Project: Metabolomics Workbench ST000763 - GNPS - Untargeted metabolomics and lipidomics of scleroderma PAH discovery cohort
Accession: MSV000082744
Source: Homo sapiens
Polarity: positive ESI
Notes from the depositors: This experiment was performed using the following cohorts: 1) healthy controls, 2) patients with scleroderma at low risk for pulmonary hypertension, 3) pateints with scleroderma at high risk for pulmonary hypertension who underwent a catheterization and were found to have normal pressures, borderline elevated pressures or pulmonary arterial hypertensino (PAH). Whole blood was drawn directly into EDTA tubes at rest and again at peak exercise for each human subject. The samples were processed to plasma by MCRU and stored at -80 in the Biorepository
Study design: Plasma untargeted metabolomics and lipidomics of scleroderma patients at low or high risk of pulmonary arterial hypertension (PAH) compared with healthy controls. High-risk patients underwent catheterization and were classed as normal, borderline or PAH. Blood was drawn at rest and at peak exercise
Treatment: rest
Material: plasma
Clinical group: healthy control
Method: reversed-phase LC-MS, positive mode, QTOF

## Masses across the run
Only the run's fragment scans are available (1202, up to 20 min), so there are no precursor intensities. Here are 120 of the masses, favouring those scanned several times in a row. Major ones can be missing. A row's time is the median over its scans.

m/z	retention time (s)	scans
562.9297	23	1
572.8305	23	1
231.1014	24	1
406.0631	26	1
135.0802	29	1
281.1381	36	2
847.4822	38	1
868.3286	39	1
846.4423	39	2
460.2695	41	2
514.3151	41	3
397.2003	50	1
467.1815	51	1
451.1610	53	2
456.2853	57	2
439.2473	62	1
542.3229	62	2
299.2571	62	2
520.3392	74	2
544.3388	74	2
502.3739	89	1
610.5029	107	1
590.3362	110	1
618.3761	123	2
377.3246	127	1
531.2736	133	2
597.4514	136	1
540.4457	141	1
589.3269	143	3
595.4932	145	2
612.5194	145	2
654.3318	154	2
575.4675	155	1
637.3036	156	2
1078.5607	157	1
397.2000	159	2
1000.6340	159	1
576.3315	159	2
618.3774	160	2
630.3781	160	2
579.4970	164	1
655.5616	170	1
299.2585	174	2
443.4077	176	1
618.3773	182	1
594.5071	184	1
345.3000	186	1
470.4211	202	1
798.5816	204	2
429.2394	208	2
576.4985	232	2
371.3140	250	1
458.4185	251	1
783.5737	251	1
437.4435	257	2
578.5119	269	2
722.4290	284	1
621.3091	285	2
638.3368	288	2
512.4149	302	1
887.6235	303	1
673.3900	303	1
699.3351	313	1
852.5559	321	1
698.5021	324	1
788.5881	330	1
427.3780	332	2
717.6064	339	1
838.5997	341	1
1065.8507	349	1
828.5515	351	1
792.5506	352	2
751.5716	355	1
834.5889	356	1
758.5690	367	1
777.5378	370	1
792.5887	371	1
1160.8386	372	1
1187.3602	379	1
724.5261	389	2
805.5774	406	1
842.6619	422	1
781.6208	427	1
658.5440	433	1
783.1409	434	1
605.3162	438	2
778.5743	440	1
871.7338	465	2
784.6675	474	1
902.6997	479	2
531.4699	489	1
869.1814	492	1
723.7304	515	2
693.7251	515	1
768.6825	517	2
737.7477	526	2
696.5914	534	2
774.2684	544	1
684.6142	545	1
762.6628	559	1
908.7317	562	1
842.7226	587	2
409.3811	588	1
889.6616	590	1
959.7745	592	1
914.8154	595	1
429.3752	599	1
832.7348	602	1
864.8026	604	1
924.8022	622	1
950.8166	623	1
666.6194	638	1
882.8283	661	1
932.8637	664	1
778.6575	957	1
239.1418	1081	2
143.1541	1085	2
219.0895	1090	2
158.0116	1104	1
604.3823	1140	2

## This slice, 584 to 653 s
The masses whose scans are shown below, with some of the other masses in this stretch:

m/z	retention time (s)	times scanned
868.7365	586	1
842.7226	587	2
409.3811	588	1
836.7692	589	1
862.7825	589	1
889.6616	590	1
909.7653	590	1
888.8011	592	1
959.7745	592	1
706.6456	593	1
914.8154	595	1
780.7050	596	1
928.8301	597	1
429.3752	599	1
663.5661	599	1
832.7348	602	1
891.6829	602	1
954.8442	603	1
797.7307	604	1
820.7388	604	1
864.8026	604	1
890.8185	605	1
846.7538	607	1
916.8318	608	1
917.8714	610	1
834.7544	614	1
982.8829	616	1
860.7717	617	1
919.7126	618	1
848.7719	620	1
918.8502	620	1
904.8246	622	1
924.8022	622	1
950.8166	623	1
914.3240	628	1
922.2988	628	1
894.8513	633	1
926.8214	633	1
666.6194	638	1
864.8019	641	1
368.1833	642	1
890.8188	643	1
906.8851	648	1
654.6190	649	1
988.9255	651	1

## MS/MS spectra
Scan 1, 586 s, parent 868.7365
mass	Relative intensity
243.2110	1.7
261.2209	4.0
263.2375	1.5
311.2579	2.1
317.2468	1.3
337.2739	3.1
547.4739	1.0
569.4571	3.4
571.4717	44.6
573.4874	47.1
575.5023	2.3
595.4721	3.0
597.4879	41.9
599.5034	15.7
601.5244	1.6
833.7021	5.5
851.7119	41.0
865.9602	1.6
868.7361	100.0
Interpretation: Level 3: TG 52:6 | C55H94O6 | [M+NH4]+. Only the total of carbons and double bonds is known.
Annotated peaks:
m/z 261.2209 C18H29O+
m/z 311.2579 C19H35O3+
m/z 337.2739 C21H37O3+
m/z 569.4571 C37H61O4+
m/z 571.4717 C37H63O4+
m/z 573.4874 C37H65O4+
m/z 575.5023 C37H67O4+
m/z 595.4721 C39H63O4+
m/z 597.4879 C39H65O4+
m/z 599.5034 C39H67O4+
m/z 833.7021 C55H93O5+ loss of H2O + NH3
m/z 851.7119 C55H95O6+ loss of NH3
m/z 868.7361 C55H98NO6+ precursor

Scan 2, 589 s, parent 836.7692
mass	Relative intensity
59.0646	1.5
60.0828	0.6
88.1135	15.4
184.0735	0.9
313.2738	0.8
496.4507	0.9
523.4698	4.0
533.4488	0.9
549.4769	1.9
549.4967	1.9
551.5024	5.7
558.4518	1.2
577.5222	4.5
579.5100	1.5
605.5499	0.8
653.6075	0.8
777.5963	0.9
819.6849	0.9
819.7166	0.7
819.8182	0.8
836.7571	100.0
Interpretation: Tentative composition C52H102NO6+. This scan alone may not settle the call.

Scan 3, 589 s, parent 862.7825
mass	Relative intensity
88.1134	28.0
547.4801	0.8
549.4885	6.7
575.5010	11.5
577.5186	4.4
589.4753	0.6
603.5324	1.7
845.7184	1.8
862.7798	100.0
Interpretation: The ion is C54H104NO6+.

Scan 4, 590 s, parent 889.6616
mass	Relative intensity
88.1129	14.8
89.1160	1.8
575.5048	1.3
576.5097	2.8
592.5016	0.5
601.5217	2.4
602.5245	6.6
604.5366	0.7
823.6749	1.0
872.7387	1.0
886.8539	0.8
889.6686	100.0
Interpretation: Elutes with scan 1, and together they fit one molecule, C55H94O6, as [M+NH4]+ there and [M+K]+ here. The ion is then C55H94KO6+.

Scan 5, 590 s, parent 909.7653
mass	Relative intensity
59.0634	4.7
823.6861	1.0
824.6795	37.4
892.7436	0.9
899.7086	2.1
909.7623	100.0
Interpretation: Tentative composition C57H101N2O6+. This ion alone may not settle the call.
Annotated peaks:
m/z 824.6795 C52H90NO6+ loss of C5H11N
m/z 909.7623 C57H101N2O6+ precursor

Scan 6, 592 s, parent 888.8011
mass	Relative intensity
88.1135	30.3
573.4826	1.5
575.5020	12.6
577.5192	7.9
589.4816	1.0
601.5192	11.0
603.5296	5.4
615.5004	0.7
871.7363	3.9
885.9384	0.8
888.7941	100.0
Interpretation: The ion is C56H106NO6+.

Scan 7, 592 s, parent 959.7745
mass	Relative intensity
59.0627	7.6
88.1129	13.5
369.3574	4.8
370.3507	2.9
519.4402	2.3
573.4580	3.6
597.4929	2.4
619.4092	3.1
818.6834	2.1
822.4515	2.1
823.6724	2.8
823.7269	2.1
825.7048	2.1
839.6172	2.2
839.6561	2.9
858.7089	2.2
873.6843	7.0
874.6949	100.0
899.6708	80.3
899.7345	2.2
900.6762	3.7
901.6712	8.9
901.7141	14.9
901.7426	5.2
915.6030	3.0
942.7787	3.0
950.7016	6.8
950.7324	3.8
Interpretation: Tentative composition C61H103N2O6+. This ion alone may not settle the call.
Annotated peaks:
m/z 88.1129 C5H14N+
m/z 874.6949 C56H92NO6+ loss of C5H11N
m/z 901.7141 C58H95NO6+•
m/z 901.7426 C58H97N2O5+ loss of C3H6O

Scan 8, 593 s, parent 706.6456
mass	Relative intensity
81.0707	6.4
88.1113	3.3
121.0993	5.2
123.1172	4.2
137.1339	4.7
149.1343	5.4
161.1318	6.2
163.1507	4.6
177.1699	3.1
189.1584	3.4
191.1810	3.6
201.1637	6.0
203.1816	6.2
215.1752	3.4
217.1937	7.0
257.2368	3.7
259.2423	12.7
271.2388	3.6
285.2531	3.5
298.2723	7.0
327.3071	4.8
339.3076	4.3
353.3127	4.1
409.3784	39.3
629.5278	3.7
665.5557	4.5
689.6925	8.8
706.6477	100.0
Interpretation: Tentative composition C48H84NO2+. This scan alone may not settle the call.

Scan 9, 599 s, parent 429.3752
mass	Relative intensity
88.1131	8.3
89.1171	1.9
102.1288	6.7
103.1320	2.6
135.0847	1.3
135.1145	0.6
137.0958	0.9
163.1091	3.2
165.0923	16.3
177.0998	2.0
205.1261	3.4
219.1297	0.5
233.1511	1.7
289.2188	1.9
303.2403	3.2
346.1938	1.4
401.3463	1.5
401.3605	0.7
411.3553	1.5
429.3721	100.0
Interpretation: Tentative composition C29H49O2+. This scan alone may not settle the call.

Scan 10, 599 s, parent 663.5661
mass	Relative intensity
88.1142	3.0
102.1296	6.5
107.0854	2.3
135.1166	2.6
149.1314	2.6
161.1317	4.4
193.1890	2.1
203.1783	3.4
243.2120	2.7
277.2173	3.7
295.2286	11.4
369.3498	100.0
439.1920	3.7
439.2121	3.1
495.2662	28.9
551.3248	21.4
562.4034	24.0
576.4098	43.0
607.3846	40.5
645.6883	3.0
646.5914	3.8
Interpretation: Likely formula C45H74O3 ([M+H]+, ion C45H75O3+).

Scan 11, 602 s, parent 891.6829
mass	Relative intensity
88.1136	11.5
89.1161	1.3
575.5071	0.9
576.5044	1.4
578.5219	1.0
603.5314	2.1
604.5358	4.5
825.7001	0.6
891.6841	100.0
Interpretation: The ion is C55H96KO6+. This ion alone may not settle the call.

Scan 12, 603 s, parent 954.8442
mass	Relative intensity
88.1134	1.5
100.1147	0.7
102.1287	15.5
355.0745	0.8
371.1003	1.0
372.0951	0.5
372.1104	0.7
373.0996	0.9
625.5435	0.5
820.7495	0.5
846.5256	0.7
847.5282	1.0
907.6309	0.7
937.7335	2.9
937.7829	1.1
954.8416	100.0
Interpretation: Tentative composition C61H112NO6+. This scan alone may not settle the call.

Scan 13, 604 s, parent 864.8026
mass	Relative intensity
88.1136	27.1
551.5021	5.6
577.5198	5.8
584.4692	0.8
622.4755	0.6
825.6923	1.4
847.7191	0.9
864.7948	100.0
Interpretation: The ion is C54H106NO6+. This scan alone may not settle the call.

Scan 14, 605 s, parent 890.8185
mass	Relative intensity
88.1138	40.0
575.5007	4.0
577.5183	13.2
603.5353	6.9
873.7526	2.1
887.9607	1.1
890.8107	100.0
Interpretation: The ion is C56H108NO6+. This scan alone may not settle the call.

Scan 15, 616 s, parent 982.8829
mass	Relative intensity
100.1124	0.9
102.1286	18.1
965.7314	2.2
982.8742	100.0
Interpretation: Tentative composition C63H116NO6+. This scan alone may not settle the call.

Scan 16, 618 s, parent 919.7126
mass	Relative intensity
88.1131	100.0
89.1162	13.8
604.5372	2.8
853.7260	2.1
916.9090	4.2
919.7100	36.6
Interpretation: Tentative composition C57H100KO6+. This ion alone may not settle the call.

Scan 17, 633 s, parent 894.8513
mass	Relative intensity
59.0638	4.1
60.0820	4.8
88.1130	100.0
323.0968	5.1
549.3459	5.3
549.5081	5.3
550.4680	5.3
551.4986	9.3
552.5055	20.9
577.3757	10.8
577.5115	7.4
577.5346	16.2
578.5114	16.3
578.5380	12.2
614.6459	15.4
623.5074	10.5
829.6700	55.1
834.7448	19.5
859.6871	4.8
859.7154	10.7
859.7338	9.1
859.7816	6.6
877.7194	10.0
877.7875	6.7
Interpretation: Tentative composition C56H112NO6+. This scan alone may not settle the call.

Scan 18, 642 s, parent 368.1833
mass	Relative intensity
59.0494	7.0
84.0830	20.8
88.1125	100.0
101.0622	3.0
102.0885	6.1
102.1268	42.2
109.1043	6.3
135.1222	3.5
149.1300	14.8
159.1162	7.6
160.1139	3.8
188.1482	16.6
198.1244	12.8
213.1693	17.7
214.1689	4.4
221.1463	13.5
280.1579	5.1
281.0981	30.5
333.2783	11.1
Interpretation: Tentative composition C20H27NNaO4+. This scan alone may not settle the call.
Annotated peaks:
m/z 59.0494 C3H7O+
m/z 88.1125 C5H14N+
m/z 102.1268 C6H16N+
m/z 159.1162 C12H15+
m/z 198.1244 C12H17NNa+

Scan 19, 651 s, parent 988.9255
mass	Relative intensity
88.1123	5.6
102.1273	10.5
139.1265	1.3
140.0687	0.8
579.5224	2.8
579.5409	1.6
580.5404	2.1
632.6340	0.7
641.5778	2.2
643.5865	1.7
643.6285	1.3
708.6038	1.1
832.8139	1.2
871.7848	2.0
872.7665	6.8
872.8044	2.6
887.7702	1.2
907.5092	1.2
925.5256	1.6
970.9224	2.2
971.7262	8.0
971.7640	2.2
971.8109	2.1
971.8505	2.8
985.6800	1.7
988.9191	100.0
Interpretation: Tentative composition C63H122NO6+. This scan alone may not settle the call.

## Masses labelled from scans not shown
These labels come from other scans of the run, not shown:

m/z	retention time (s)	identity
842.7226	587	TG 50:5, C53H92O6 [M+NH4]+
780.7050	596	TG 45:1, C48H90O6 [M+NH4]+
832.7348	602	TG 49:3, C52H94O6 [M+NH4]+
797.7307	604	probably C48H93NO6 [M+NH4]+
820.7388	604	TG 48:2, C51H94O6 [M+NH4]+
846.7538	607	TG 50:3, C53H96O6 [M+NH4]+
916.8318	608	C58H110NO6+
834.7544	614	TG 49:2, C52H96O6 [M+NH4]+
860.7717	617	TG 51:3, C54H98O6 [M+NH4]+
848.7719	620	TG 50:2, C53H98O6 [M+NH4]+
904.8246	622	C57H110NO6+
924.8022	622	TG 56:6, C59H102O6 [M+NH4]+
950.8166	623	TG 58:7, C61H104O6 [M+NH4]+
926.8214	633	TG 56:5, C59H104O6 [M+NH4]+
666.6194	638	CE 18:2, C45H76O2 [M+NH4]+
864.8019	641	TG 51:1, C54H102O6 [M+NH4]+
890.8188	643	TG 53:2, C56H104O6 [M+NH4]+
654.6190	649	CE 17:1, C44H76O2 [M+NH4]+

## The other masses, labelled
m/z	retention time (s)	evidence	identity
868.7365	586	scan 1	TG 52:6, C55H94O6 [M+NH4]+
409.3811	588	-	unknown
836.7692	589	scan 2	tentatively C52H102NO6+
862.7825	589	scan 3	probably C54H104NO6+
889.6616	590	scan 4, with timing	probably [M+K]+ of the molecule that gives 868.7365 (TG 52:6)
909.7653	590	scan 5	tentatively C57H101N2O6+
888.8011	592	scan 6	probably C56H106NO6+
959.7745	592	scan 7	tentatively C61H103N2O6+
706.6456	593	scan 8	tentatively C48H84NO2+
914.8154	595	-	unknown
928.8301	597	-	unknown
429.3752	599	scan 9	tentatively C29H49O2+
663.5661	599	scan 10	probably C45H74O3 [M+H]+
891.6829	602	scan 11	probably C55H96KO6+
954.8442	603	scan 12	tentatively C61H112NO6+
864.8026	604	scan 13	probably C54H106NO6+
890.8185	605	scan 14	probably C56H108NO6+
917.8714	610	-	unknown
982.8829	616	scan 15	tentatively C63H116NO6+
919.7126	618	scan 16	tentatively C57H100KO6+
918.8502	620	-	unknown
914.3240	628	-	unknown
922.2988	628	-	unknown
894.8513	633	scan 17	tentatively C56H112NO6+
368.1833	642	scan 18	tentatively C20H27NNaO4+
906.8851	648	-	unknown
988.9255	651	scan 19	tentatively C63H122NO6+

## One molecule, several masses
- At 586 s, 2 masses probably come from one molecule, TG 52:6 (C55H94O6): 868.7365 [M+NH4]+ and 889.6616 [M+K]+.